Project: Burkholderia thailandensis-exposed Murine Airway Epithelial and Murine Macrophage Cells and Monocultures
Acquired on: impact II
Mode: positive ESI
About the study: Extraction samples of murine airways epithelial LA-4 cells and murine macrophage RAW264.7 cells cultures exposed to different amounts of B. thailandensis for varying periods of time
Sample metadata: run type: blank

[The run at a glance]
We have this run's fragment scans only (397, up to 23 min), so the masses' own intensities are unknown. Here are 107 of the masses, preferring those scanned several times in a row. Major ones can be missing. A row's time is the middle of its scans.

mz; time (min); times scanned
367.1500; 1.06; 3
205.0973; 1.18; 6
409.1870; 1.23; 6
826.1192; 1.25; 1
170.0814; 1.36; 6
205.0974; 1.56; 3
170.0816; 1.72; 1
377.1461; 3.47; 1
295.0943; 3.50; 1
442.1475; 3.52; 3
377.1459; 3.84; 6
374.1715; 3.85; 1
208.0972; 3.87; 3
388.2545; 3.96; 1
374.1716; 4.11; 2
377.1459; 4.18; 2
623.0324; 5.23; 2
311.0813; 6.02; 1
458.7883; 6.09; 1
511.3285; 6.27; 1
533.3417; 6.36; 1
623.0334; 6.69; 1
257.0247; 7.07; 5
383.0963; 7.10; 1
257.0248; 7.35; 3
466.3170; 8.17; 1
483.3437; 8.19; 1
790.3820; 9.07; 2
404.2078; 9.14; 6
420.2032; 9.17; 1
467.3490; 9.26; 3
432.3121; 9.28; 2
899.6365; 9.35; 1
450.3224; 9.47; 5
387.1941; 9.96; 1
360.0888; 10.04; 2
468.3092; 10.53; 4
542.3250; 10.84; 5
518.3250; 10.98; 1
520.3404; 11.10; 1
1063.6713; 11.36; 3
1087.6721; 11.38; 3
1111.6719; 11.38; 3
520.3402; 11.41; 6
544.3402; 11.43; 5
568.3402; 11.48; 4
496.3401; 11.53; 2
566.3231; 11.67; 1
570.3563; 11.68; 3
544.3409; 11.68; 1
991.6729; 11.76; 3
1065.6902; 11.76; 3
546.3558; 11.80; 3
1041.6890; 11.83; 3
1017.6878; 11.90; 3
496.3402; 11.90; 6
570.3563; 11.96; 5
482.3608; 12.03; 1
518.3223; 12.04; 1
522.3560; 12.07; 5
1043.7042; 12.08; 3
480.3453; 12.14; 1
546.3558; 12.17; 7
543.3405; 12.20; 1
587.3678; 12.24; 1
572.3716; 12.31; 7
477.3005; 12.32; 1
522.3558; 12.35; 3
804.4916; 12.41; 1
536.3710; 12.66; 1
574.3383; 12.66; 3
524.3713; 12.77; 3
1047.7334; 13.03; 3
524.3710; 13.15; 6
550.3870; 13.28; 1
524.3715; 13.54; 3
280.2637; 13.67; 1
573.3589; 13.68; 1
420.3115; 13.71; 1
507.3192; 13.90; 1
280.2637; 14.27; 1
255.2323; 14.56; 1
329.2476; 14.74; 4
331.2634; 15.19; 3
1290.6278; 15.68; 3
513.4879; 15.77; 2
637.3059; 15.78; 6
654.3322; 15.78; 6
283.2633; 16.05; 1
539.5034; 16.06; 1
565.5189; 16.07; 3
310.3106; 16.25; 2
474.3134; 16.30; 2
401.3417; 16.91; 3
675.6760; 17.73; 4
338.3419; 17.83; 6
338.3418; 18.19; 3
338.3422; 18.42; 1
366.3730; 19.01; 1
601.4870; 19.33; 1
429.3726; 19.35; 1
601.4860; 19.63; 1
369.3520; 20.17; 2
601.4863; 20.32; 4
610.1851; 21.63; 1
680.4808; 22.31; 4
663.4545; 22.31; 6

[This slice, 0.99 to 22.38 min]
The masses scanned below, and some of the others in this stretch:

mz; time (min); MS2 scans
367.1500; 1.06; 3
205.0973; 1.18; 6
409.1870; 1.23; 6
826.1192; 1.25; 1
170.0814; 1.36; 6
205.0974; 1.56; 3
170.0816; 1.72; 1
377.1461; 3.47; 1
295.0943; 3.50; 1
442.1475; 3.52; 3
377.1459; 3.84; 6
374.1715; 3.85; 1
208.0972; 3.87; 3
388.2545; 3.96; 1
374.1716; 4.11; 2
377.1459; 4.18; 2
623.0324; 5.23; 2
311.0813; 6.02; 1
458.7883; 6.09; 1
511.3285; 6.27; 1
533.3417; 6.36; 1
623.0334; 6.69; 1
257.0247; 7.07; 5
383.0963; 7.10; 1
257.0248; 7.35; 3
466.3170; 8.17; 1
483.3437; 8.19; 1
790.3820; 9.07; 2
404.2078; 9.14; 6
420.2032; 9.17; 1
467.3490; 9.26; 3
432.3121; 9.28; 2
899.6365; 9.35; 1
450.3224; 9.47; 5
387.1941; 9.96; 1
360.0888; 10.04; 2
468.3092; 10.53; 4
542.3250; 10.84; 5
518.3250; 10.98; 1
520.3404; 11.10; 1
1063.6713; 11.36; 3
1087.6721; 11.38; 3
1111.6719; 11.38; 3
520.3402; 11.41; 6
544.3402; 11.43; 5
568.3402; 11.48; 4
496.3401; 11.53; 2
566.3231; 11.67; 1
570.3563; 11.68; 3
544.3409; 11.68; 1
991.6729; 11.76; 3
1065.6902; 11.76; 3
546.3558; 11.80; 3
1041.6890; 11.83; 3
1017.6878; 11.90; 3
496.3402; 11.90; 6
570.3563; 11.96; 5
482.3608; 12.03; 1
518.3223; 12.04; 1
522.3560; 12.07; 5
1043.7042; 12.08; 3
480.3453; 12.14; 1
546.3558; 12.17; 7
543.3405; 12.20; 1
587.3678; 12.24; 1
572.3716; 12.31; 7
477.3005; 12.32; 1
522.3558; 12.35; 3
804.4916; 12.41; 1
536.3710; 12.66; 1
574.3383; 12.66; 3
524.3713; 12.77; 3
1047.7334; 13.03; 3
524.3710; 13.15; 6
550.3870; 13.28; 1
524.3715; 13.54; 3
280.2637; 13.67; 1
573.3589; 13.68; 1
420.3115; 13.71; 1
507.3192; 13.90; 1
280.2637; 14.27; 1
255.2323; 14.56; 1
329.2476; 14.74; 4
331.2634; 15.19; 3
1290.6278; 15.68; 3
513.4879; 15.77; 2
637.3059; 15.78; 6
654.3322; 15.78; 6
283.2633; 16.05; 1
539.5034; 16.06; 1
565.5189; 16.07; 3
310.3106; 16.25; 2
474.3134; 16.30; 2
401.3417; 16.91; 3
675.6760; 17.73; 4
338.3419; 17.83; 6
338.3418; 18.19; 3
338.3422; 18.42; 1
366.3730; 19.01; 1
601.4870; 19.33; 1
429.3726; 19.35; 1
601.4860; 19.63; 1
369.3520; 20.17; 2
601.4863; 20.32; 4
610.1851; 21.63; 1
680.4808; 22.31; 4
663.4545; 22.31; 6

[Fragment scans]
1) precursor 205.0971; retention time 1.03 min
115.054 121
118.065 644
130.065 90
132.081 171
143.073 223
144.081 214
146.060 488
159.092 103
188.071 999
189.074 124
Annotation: Putatively Tryptophan (C11H12N2O2, [M+H]+): NC(Cc1c[nH]c2ccccc12)C(=O)O Stereochemistry is not determined.
Fragment ions: 188.071 C11H10NO2+ (loss of NH3); 159.092 C10H11N2+ tryptophan immonium; 146.060 C9H8NO+ (loss of C2H5NO); 144.081 C10H10N+ (loss of CH3NO2); 143.073 C10H9N+•; 132.081 C9H10N+ (*Cc1c[nH]c2ccccc12); 130.065 C9H8N+ indolylmethyl (quinolinium); 118.065 C8H8N+ (*c1c[nH]c2ccccc12); 115.054 C9H7+ (loss of C2H6N2O2)

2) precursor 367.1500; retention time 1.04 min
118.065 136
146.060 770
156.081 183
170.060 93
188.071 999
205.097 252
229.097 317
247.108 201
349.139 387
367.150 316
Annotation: Ion C17H23N2O7+, likely [M+H]+ of C17H22N2O7; structure open.
Ranked candidates for C17H22N2O7 [M+H]+: Tryptophan 2-C-mannoside, NC(Cc1c(C2OC(CO)C(O)C(O)C2O)[nH]c2ccccc12)C(=O)O 11%; 1-beta-D-Glucopyranosyl-L-tryptophan, NC(Cc1cn(C2OC(CO)C(O)C(O)C2O)c2ccccc12)C(=O)O 6%; none of these 83%
Fragment ions: 367.150 C17H23N2O7+ precursor; 247.108 C13H15N2O3+; 229.097 C13H13N2O2+; 188.071 C11H10NO2+; 170.060 C11H8NO+; 156.081 C11H10N+; 146.060 C9H8NO+; 118.065 C8H8N+

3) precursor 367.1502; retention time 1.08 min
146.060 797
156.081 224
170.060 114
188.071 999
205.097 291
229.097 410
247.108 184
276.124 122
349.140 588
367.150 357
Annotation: Ion C17H23N2O7+, likely [M+H]+ of C17H22N2O7; structure open.
Ranked candidates for C17H22N2O7 [M+H]+: Tryptophan 2-C-mannoside, NC(Cc1c(C2OC(CO)C(O)C(O)C2O)[nH]c2ccccc12)C(=O)O 11%; 1-beta-D-Glucopyranosyl-L-tryptophan, NC(Cc1cn(C2OC(CO)C(O)C(O)C2O)c2ccccc12)C(=O)O 6%; none of these 83%
Fragment ions: 367.150 C17H23N2O7+ precursor; 349.140 C17H21N2O6+ (loss of H2O); 276.124 C15H18NO4+ (loss of C2H5NO3); 247.108 C13H15N2O3+; 229.097 C13H13N2O2+; 205.097 C11H13N2O2+; 188.071 C11H10NO2+; 170.060 C11H8NO+; 156.081 C11H10N+; 146.060 C9H8NO+

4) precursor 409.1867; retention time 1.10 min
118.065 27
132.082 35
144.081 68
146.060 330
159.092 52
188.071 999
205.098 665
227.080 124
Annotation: Elutes with scan 1, and the two masses fit one molecule, C11H12N2O2, as [M+H]+ there and [2M+H]+ here. The ion is then C22H25N4O4+.
Fragment ions: 205.098 C11H13N2O2+; 188.071 C11H10NO2+; 159.092 C10H11N2+; 146.060 C9H8NO+; 144.081 C10H10N+

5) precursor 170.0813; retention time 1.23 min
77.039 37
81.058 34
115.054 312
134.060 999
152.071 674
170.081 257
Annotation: Ion C8H12NO3+, likely [M+H]+ of C8H11NO3; structure open. Likely class: Pyridines and derivatives.
Ranked candidates for C8H11NO3 [M+H]+: pyridoxine, Cc1ncc(CO)c(CO)c1O 44%; [4,5-bis(hydroxymethyl)-3-pyridinyl]methanol, OCc1cncc(CO)c1CO 4%; 2,5-bis(hydroxymethyl)-4-methylpyridin-3-ol, Cc1c(CO)cnc(CO)c1O 4%; none of these 48%
Fragment ions: 170.081 C8H12NO3+ precursor; 152.071 C8H10NO2+ (loss of H2O); 134.060 C8H8NO+ (loss of 2 H2O)

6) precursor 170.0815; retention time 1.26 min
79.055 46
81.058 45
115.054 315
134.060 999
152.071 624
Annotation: Tentatively pyridoxine, Cc1ncc(CO)c(CO)c1O (C8H11NO3, [M+H]+).
Ranked candidates for C8H11NO3 [M+H]+: pyridoxine, Cc1ncc(CO)c(CO)c1O 68%; 2,5-bis(hydroxymethyl)-4-methylpyridin-3-ol, Cc1c(CO)cnc(CO)c1O 6%; none of these 26%
Fragment ions: 152.071 C8H10NO2+ (loss of H2O); 134.060 C8H8NO+ (loss of 2 H2O); 79.055 C6H7+ (loss of C2H5NO3)

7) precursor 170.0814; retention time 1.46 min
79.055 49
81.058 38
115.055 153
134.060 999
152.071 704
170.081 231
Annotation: Tentatively pyridoxine, Cc1ncc(CO)c(CO)c1O (C8H11NO3, [M+H]+).
Ranked candidates for C8H11NO3 [M+H]+: pyridoxine, Cc1ncc(CO)c(CO)c1O 58%; 2,5-bis(hydroxymethyl)-4-methylpyridin-3-ol, Cc1c(CO)cnc(CO)c1O 5%; none of these 37%
Fragment ions: 170.081 C8H12NO3+ precursor; 152.071 C8H10NO2+ (loss of H2O); 134.060 C8H8NO+ (loss of 2 H2O); 79.055 C6H7+ (loss of C2H5NO3)

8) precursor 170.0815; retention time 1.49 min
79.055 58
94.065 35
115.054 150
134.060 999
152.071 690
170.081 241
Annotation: Tentatively pyridoxine, Cc1ncc(CO)c(CO)c1O (C8H11NO3, [M+H]+).
Ranked candidates for C8H11NO3 [M+H]+: pyridoxine, Cc1ncc(CO)c(CO)c1O 58%; 2,5-bis(hydroxymethyl)-4-methylpyridin-3-ol, Cc1c(CO)cnc(CO)c1O 5%; none of these 37%
Fragment ions: 170.081 C8H12NO3+ precursor; 152.071 C8H10NO2+ (loss of H2O); 134.060 C8H8NO+ (loss of 2 H2O); 79.055 C6H7+ (loss of C2H5NO3)

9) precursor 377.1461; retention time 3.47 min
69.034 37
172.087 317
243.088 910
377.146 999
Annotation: Tentatively Riboflavin, Cc1cc2nc3c(=O)[nH]c(=O)nc-3n(CC(O)C(O)C(O)CO)c2cc1C (C17H20N4O6, [M+H]+). Likely class: Pteridines and derivatives.
Ranked candidates for C17H20N4O6 [M+H]+: Riboflavin, Cc1cc2nc3c(=O)[nH]c(=O)nc-3n(CC(O)C(O)C(O)CO)c2cc1C 70%; Cc1cc2nc3[nH]c(=O)n(CC(O)C(O)C(O)CO)c(=O)c3nc2cc1C 10%; Cc1cccc2c1nc1c(=O)n(C)c(=O)nc-1n2CC(O)C(O)C(O)CO 7%; Cc1cc2nc(-c3nnco3)c(=O)n(CC(O)C(O)C(O)CO)c2cc1C 4%; none of these 9%
Fragment ions: 377.146 C17H21N4O6+ precursor; 172.087 C10H10N3+; 69.034 C4H5O+

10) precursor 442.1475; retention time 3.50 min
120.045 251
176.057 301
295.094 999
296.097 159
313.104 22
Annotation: Putatively folic acid (C19H19N7O6, [M+H]+): N=c1nc(O)c2nc(CNc3ccc(C(=O)NC(CCC(=O)O)C(=O)O)cc3)cnc2[nH]1.
Fragment ions: 313.104 C14H13N6O3+; 295.094 C13H15N2O6+; 120.045 C7H6NO+

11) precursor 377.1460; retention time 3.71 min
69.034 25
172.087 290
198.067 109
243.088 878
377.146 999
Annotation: Tentatively Riboflavin, Cc1cc2nc3c(=O)[nH]c(=O)nc-3n(CC(O)C(O)C(O)CO)c2cc1C (C17H20N4O6, [M+H]+).
Ranked candidates for C17H20N4O6 [M+H]+: Riboflavin, Cc1cc2nc3c(=O)[nH]c(=O)nc-3n(CC(O)C(O)C(O)CO)c2cc1C 70%; Cc1cc2nc3[nH]c(=O)n(CC(O)C(O)C(O)CO)c(=O)c3nc2cc1C 10%; Cc1cccc2c1nc1c(=O)n(C)c(=O)nc-1n2CC(O)C(O)C(O)CO 7%; Cc1cc2nc(-c3nnco3)c(=O)n(CC(O)C(O)C(O)CO)c2cc1C 4%; none of these 9%
Fragment ions: 377.146 C17H21N4O6+ precursor; 198.067 C11H8N3O+; 172.087 C10H10N3+

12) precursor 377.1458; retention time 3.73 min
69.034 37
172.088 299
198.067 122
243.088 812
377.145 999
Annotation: Tentatively Riboflavin, Cc1cc2nc3c(=O)[nH]c(=O)nc-3n(CC(O)C(O)C(O)CO)c2cc1C (C17H20N4O6, [M+H]+). Likely class: Pteridines and derivatives.
Ranked candidates for C17H20N4O6 [M+H]+: Riboflavin, Cc1cc2nc3c(=O)[nH]c(=O)nc-3n(CC(O)C(O)C(O)CO)c2cc1C 70%; Cc1cc2nc3[nH]c(=O)n(CC(O)C(O)C(O)CO)c(=O)c3nc2cc1C 10%; Cc1cccc2c1nc1c(=O)n(C)c(=O)nc-1n2CC(O)C(O)C(O)CO 7%; Cc1cc2nc(-c3nnco3)c(=O)n(CC(O)C(O)C(O)CO)c2cc1C 4%; none of these 9%
Fragment ions: 377.145 C17H21N4O6+ precursor; 198.067 C11H8N3O+; 172.088 C10H10N3+; 69.034 C4H5O+

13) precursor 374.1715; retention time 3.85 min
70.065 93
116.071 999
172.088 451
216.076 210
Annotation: Tentative composition C19H24N3O5+.
Ranked candidates for C19H23N3O5 [M+H]+: CC(C)CC(C(=O)N1CCCC1C(=O)O)n1c(O)nc2ccccc2c1=O 23%; O=C1CCC(C(=O)NC(Cc2ccccc2)C(=O)N2CCCC2C(=O)O)N1 6%; none of these 71%
Fragment ions: 172.088 C10H10N3+; 116.071 C5H10NO2+; 70.065 C4H8N+

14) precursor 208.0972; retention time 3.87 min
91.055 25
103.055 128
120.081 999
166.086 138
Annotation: [M+H]+ of C11H13NO3, probably N-acetylphenylalanine, CC(=O)NC(Cc1ccccc1)C(=O)O.
Ranked candidates for C11H13NO3 [M+H]+: N-acetylphenylalanine, CC(=O)NC(Cc1ccccc1)C(=O)O 88%; none of these 12%
Fragment ions: 166.086 C9H12NO2+ (loss of C2H2O); 120.081 C8H10N+ phenylalanine immonium; 103.055 C8H7+

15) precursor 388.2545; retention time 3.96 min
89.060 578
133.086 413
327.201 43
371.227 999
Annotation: Composition C16H38NO9+; not identified further.

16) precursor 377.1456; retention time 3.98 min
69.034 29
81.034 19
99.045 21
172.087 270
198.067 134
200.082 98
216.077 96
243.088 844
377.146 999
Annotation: C17H20N4O6, seen as [M+H]+. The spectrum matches Riboflavin, Cc1cc2nc3c(=O)[nH]c(=O)nc-3n(CC(O)C(O)C(O)CO)c2cc1C (MSI level 2).
Fragment ions: 377.146 C17H21N4O6+ precursor; 243.088 C12H11N4O2+ (*n1c2nc(=O)[nH]c(=O)c-2nc2cc(C)c(C)cc21); 200.082 C11H10N3O+; 198.067 C11H8N3O+; 172.087 C10H10N3+; 69.034 C4H5O+

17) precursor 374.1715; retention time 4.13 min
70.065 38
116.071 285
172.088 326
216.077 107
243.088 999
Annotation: Fragments with one fitting formula: 172.088 C10H10N3+, 116.071 C5H10NO2+.

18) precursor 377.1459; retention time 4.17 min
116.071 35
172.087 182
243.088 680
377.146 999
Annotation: Tentatively Riboflavin, Cc1cc2nc3c(=O)[nH]c(=O)nc-3n(CC(O)C(O)C(O)CO)c2cc1C (C17H20N4O6, [M+H]+).
Ranked candidates for C17H20N4O6 [M+H]+: Riboflavin, Cc1cc2nc3c(=O)[nH]c(=O)nc-3n(CC(O)C(O)C(O)CO)c2cc1C 58%; Cc1ccc2c(nc3c(=O)[nH]c(=O)nc-3n2CC(O)C(O)C(O)CO)c1C 9%; Cc1ccc2nc3c(=O)[nH]c(=O)nc-3n(CC(O)C(O)C(O)CO)c2c1C 3%; none of these 30%
Fragment ions: 377.146 C17H21N4O6+ precursor; 172.087 C10H10N3+; 116.071 C5H10NO2+

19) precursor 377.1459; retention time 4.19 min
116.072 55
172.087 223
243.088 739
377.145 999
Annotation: Tentatively Riboflavin, Cc1cc2nc3c(=O)[nH]c(=O)nc-3n(CC(O)C(O)C(O)CO)c2cc1C (C17H20N4O6, [M+H]+).
Ranked candidates for C17H20N4O6 [M+H]+: Riboflavin, Cc1cc2nc3c(=O)[nH]c(=O)nc-3n(CC(O)C(O)C(O)CO)c2cc1C 58%; Cc1ccc2c(nc3c(=O)[nH]c(=O)nc-3n2CC(O)C(O)C(O)CO)c1C 10%; Cc1ccc2nc3c(=O)[nH]c(=O)nc-3n(CC(O)C(O)C(O)CO)c2c1C 4%; none of these 28%
Fragment ions: 377.145 C17H21N4O6+ precursor; 172.087 C10H10N3+

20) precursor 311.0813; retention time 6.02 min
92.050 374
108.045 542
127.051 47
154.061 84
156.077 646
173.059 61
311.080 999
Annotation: [M+H]+ of Sulfadimethoxine (C12H14N4O4S); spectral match. COc1cc(NS(=O)(=O)c2ccc(N)cc2)nc(OC)n1.
Fragment ions: 311.080 C12H15N4O4S+ precursor; 156.077 C6H10N3O2+ (*Nc1cc(OC)nc(OC)n1); 154.061 C6H8N3O2+ (*Nc1cc(OC)nc(OC)n1); 127.051 C5H7N2O2+; 108.045 C6H6NO+; 92.050 C6H6N+ (*c1ccc(N)cc1)

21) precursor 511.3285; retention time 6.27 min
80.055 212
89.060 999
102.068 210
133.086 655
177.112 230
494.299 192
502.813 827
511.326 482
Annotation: Fragments with one fitting formula: 133.086 C6H13O3+, 89.060 C4H9O2+. Possible markers: 133.086 (polyethylene glycol unit), 89.060 (polyethylene glycol unit).

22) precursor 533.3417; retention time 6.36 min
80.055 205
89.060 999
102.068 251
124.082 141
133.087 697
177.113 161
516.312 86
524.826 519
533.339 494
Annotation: Fragments with one fitting formula: 133.087 C6H13O3+, 89.060 C4H9O2+. Possible markers: 133.087 (polyethylene glycol unit), 89.060 (polyethylene glycol unit).

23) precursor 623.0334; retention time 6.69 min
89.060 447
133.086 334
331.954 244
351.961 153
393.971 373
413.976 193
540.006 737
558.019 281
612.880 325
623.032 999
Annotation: Fragments with one fitting formula: 133.086 C6H13O3+, 89.060 C4H9O2+. Possible markers: 133.086 (polyethylene glycol unit), 89.060 (polyethylene glycol unit).

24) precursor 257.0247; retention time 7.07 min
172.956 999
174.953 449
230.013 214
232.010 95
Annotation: Ion C11H11Cl2N2O+, likely [M+H]+ of C11H10Cl2N2O; structure open.
Fragment ions: 230.013 C10H10Cl2NO+ (loss of HCN); 172.956 C7H3Cl2O+ (loss of C4H8N2)

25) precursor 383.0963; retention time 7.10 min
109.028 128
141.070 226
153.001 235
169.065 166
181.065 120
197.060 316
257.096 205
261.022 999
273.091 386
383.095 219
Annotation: Fragments with one fitting formula: 141.070 C11H9+, 109.028 C6H5O2+.

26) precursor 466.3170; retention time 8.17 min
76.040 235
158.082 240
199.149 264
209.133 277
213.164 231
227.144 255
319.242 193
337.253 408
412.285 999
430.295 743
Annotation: Level 2: glycocholic acid | C26H43NO6 | [M+H]+ | CC(CCC(=O)NCC(=O)O)C1CCC2C3C(O)CC4CC(O)CCC4(C)C3CC(O)C12C No standard was run, so an isomer is possible.
Fragment ions: 412.285 C26H38NO3+ (loss of 3 H2O); 337.253 C24H33O+; 227.144 C16H19O+; 213.164 C16H21+; 209.133 C16H17+; 199.149 C15H19+; 158.082 C7H12NO3+ (*C(C)CCC(=O)NCC(=O)O); 76.040 C2H6NO2+

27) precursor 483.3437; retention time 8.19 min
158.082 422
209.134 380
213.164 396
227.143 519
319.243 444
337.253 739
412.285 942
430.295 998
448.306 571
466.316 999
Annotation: Appears at about the same time as scan 26, and the two masses fit one molecule, C26H43NO6, as [M+H]+ there and [M+NH4]+ here. The ion is then C26H47N2O6+.
Fragment ions: 448.306 C26H42NO5+ (loss of H2O + NH3); 412.285 C26H38NO3+; 337.253 C24H33O+; 319.243 C24H31+; 227.143 C16H19O+; 213.164 C16H21+; 209.134 C16H17+; 158.082 C7H12NO3+

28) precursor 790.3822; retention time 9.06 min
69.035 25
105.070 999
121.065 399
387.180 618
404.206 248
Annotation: Tentative composition C44H56NO12+. Another ion of the same compound would help confirm this.
Fragment ions: 404.206 C19H32O9+•; 121.065 C8H9O+; 105.070 C8H9+

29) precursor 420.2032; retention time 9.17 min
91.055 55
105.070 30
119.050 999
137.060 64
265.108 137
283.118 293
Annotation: Ion C22H30NO7+, likely [M+NH4]+ of C22H26O7; structure open.
Fragment ions: 283.118 C14H19O6+; 265.108 C14H17O5+; 137.060 C8H9O2+; 119.050 C8H7O+; 91.055 C7H7+

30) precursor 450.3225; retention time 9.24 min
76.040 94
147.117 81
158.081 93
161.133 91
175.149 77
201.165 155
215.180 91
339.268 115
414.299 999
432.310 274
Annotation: Composition C26H44NO5+; not identified further.

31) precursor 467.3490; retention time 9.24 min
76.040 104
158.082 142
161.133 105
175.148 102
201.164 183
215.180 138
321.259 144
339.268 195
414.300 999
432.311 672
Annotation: Composition C26H47N2O5+; not identified further.

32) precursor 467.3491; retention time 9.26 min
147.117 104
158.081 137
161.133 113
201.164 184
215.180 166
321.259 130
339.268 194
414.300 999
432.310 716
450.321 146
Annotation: Composition C26H47N2O5+; not identified further.

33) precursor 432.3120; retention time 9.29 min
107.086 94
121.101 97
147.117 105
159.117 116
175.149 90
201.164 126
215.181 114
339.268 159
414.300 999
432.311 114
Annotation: Composition C26H42NO4+; not identified further. Possibly formed in the source.

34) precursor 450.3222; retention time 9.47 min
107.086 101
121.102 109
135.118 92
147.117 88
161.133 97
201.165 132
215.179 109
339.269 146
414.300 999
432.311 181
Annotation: Composition C26H44NO5+; not identified further.

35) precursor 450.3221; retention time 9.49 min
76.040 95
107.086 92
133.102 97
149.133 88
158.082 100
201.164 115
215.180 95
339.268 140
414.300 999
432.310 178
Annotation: Composition C26H44NO5+; not identified further.

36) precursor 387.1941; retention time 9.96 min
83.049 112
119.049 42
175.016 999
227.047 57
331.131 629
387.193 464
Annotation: Fragments with one fitting formula: 83.049 C5H7O+. Formula candidates: C19H32O6P+, score 0.12.

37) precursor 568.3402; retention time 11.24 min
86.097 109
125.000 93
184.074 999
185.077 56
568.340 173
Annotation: Likely the lipid LPC 22:6 (C30H50NO7P, [M+H]+).
Fragment ions: 568.340 C30H51NO7P+ precursor; 184.074 C5H15NO4P+; 125.000 C2H6O4P+; 86.097 C5H12N+

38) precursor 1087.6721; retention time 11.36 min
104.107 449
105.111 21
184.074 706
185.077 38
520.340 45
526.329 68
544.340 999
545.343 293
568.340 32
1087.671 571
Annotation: Composition C56H101N2O14P2+; not identified further.

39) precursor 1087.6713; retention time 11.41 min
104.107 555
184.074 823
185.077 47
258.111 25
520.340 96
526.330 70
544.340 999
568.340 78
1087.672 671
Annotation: Tentative composition C56H101N2O14P2+.
Fragment ions: 1087.672 C56H101N2O14P2+ precursor; 184.074 C5H15NO4P+; 104.107 C5H14NO+

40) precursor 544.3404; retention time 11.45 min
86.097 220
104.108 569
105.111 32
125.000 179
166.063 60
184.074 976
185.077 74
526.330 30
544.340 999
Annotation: Lipid: LPC 20:4 (C28H50NO7P, [M+H]+). Double-bond position and branching are not determined.
Fragment ions: 544.340 C28H51NO7P+ precursor; 184.074 C5H15NO4P+; 166.063 C5H13NO3P+; 125.000 C2H6O4P+; 104.108 C5H14NO+; 86.097 C5H12N+

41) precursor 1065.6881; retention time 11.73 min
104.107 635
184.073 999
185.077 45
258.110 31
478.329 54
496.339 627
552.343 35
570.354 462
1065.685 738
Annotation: Tentatively the lipid LPC 18:1 (C26H52NO7P, [2M+Na]+). Another ion of the same compound would help confirm this.
Fragment ions: 1065.685 C52H104N2NaO14P2+ precursor; 478.329 C22H50NNaO6P+; 104.107 C5H14NO+

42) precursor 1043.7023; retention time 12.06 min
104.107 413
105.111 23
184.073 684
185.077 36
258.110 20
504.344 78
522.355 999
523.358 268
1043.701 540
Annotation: Composition C52H105N2O14P2+; not identified further.

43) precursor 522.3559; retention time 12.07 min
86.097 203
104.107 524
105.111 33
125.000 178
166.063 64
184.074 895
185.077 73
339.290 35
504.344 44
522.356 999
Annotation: Level 3: LPC 18:1 | C26H52NO7P | [M+H]+. The chain is known only by its carbons and double bonds.
Fragment ions: 522.356 C26H53NO7P+ precursor; 184.074 C5H15NO4P+; 166.063 C5H13NO3P+; 125.000 C2H6O4P+; 104.107 C5H14NO+; 86.097 C5H12N+

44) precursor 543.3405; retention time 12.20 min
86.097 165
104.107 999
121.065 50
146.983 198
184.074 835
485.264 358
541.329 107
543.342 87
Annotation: Fragments with one fitting formula: 104.107 C5H14NO+, 86.097 C5H12N+. Possible markers: 104.107 (choline). Formula candidates: C29H48N2NaO6+, score 0.09.

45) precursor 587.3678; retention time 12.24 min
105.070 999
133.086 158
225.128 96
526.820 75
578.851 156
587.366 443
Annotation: Fragments with one fitting formula: 133.086 C6H13O3+, 105.070 C8H9+. Possible markers: 133.086 (polyethylene glycol unit).

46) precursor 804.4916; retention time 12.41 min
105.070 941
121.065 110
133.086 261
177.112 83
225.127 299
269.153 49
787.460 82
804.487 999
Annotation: Fragments with one fitting formula: 121.065 C8H9O+, 105.070 C8H9+.

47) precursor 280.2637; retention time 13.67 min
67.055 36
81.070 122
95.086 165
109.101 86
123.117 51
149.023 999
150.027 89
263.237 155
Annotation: Tentative composition C18H34NO+. Much of the strong signal is not assigned to this ion.

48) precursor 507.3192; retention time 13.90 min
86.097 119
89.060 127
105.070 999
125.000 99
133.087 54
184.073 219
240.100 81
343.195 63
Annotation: Fragments with one fitting formula: 133.087 C6H13O3+, 105.070 C8H9+, 89.060 C4H9O2+, 86.097 C5H12N+.

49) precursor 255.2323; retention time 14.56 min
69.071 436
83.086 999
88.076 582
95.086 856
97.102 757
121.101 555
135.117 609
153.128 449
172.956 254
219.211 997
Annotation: Tentative composition C16H31O2+. This spectrum alone may not be enough to confirm it.
Fragment ions: 219.211 C16H27+ (loss of 2 H2O); 153.128 C10H17O+; 135.117 C10H15+; 121.101 C9H13+; 97.102 C7H13+; 95.086 C7H11+; 83.086 C6H11+; 69.071 C5H9+

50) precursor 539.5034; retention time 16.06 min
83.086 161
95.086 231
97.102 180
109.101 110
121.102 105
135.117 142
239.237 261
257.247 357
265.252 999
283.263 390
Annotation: Composition C34H67O4+; not identified further.

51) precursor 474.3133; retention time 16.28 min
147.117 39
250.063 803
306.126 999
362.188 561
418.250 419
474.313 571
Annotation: Tentative composition C28H45NO3P+.
Ranked candidates for C28H44NO3P [M+H]+: CC(C)(C)c1ccc(OP(N)(=O)Oc2ccc(C(C)(C)C)cc2C(C)(C)C)c(C(C)(C)C)c1 (in silico) 18%; none of these 82%
Fragment ions: 474.313 C28H45NO3P+ precursor; 362.188 C20H29NO3P+; 306.126 C16H21NO3P+; 250.063 C12H13NO3P+

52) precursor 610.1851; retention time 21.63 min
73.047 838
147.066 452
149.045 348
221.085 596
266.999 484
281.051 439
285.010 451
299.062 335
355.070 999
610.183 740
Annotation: Fragments with one fitting formula: 149.045 C5H9O5+, 147.066 C6H11O4+.

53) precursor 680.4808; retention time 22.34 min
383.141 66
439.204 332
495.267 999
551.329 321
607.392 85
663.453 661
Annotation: [M+NH4]+ of C42H63O4P, probably Tris(2,4-di-tert-butylphenyl)phosphate, CC(C)(C)c1ccc(OP(=O)(Oc2ccc(C(C)(C)C)cc2C(C)(C)C)Oc2ccc(C(C)(C)C)cc2C(C)(C)C)c(C(C)(C)C)c1.
Ranked candidates for C42H63O4P [M+NH4]+: Tris(2,4-di-tert-butylphenyl)phosphate, CC(C)(C)c1ccc(OP(=O)(Oc2ccc(C(C)(C)C)cc2C(C)(C)C)Oc2ccc(C(C)(C)C)cc2C(C)(C)C)c(C(C)(C)C)c1 83%; none of these 17%
Fragment ions: 607.392 C38H56O4P+ (loss of C4H11N); 551.329 C34H48O4P+; 495.267 C30H40O4P+; 439.204 C26H32O4P+; 383.141 C22H24O4P+

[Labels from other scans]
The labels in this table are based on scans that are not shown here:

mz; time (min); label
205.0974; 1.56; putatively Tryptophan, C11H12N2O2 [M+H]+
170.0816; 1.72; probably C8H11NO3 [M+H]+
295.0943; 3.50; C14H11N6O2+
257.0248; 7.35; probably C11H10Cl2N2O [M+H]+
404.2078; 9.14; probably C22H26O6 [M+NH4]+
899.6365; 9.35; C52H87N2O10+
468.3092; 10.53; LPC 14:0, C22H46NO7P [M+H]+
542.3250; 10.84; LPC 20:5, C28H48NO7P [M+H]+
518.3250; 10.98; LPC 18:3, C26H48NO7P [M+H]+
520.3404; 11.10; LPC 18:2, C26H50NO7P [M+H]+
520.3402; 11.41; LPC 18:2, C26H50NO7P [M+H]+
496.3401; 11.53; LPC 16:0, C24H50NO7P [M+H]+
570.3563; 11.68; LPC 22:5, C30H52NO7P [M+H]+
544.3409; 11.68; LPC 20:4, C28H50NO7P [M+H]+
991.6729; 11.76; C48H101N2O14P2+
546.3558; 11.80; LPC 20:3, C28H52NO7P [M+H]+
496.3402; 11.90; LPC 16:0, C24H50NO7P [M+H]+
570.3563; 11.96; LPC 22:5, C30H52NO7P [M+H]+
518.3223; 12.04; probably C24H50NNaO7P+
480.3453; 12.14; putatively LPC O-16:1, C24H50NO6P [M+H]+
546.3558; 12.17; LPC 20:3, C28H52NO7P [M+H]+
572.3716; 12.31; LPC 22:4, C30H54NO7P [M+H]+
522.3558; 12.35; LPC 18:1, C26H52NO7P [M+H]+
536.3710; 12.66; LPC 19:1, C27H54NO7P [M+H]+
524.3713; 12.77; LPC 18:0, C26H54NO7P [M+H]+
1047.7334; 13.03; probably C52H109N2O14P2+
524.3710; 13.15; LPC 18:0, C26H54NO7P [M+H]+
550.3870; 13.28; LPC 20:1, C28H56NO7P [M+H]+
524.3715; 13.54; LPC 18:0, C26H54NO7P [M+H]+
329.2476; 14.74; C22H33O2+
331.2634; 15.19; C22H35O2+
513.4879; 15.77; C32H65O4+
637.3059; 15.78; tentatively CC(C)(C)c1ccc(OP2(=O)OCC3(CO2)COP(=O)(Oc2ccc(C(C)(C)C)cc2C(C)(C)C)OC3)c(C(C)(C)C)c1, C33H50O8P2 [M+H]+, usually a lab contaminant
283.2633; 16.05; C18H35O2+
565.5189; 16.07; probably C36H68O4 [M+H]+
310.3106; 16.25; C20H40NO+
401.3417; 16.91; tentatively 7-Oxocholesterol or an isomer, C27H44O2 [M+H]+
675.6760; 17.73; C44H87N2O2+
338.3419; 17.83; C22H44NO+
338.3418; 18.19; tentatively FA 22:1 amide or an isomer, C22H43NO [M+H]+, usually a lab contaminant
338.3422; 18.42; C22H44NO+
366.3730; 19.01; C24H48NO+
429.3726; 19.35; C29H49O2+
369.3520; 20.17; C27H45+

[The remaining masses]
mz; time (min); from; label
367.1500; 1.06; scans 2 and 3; probably C17H22N2O7 [M+H]+
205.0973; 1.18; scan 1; putatively Tryptophan, C11H12N2O2 [M+H]+
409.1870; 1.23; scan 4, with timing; probably [2M+H]+ of the molecule that gives 205.0973 (putatively Tryptophan)
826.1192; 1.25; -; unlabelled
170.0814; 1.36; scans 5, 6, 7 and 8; tentatively pyridoxine, C8H11NO3 [M+H]+
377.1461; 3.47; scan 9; tentatively Riboflavin, C17H20N4O6 [M+H]+
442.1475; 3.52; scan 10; putatively folic acid, C19H19N7O6 [M+H]+
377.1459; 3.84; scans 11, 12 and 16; putatively Riboflavin, C17H20N4O6 [M+H]+
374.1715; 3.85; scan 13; tentatively C19H24N3O5+
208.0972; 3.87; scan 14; likely N-acetylphenylalanine, C11H13NO3 [M+H]+
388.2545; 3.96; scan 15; probably C16H38NO9+
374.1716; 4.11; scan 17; unlabelled
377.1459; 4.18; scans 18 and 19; tentatively Riboflavin, C17H20N4O6 [M+H]+
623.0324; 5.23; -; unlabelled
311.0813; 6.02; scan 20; putatively Sulfadimethoxine, C12H14N4O4S [M+H]+, often an added standard
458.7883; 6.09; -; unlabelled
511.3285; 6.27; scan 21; unlabelled
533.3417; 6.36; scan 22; unlabelled
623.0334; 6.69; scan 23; unlabelled
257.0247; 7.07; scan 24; probably C11H10Cl2N2O [M+H]+
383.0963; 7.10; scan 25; unlabelled
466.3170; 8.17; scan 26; putatively glycocholic acid, C26H43NO6 [M+H]+
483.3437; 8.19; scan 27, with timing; probably [M+NH4]+ of the molecule that gives 466.3170 (putatively glycocholic acid)
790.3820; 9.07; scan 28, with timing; probably [2M+NH4]+ of the molecule that gives 404.2078 (C22H26O6)
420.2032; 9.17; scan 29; probably C22H26O7 [M+NH4]+
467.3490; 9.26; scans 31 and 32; probably C26H47N2O5+
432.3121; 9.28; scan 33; probably C26H42NO4+
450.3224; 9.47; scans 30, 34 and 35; probably C26H44NO5+
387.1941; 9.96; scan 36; unlabelled
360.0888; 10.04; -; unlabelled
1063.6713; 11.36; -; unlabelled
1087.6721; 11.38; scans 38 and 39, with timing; probably [2M+H]+ of the molecule that gives 544.3402 (LPC 20:4)
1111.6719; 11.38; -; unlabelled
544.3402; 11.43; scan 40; LPC 20:4, C28H50NO7P [M+H]+
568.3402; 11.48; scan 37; likely LPC 22:6, C30H50NO7P [M+H]+
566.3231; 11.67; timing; probably [M+Na]+ of the molecule that gives 544.3409 (LPC 20:4)
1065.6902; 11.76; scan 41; tentatively LPC 18:1, C26H52NO7P [2M+Na]+
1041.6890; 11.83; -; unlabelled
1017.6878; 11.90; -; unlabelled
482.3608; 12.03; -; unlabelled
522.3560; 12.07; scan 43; LPC 18:1, C26H52NO7P [M+H]+
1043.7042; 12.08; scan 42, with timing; probably [2M+H]+ of the molecule that gives 522.3560 (LPC 18:1)
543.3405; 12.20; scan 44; unlabelled
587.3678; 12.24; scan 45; unlabelled
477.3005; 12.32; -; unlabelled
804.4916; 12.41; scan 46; unlabelled
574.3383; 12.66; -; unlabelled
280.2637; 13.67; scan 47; tentatively C18H34NO+ (the spectrum may be mixed)
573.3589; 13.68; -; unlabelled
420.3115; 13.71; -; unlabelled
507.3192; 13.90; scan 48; unlabelled
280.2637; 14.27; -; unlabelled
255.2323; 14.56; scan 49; tentatively C16H31O2+
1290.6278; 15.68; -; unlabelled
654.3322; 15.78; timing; probably [M+NH4]+ of the molecule that gives 637.3059 (C33H50O8P2), usually a lab contaminant
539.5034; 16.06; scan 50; probably C34H67O4+
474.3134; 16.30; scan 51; tentatively C28H45NO3P+
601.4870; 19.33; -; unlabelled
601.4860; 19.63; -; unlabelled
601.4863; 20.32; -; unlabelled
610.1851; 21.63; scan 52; unlabelled
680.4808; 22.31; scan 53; likely Tris(2,4-di-tert-butylphenyl)phosphate, C42H63O4P [M+NH4]+, usually a lab contaminant
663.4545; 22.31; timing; probably [M+H]+ of the molecule that gives 680.4808 (likely Tris(2,4-di-tert-butylphenyl)phosphate), usually a lab contaminant

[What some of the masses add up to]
- At 1.18 min, 2 masses probably come from one molecule, putatively Tryptophan (C11H12N2O2): 205.0973 [M+H]+ and 409.1870 [2M+H]+.
- At 8.17 min, 2 masses probably come from one molecule, putatively glycocholic acid (C26H43NO6): 466.3170 [M+H]+ and 483.3437 [M+NH4]+.
- At 9.14 min, 2 masses probably come from one molecule, C22H26O6: 404.2078 [M+NH4]+ and 790.3820 [2M+NH4]+.
- At 11.43 min, 2 masses probably come from one molecule, LPC 20:4 (C28H50NO7P): 544.3402 [M+H]+ and 1087.6721 [2M+H]+.
- At 11.68 min, 2 masses probably come from one molecule, LPC 20:4 (C28H50NO7P): 544.3409 [M+H]+ and 566.3231 [M+Na]+.
- At 12.07 min, 2 masses probably come from one molecule, LPC 18:1 (C26H52NO7P): 522.3560 [M+H]+ and 1043.7042 [2M+H]+.
- At 15.78 min, 2 masses probably come from one molecule, tentatively CC(C)(C)c1ccc(OP2(=O)OCC3(CO2)COP(=O)(Oc2ccc(C(C)(C)C)cc2C(C)(C)C)OC3)c(C(C)(C)C)c1 (C33H50O8P2), usually a lab contaminant: 637.3059 [M+H]+ and 654.3322 [M+NH4]+.
- At 22.31 min, 2 masses probably come from one molecule, likely Tris(2,4-di-tert-butylphenyl)phosphate (C42H63O4P), usually a lab contaminant: 680.4808 [M+NH4]+ and 663.4545 [M+H]+.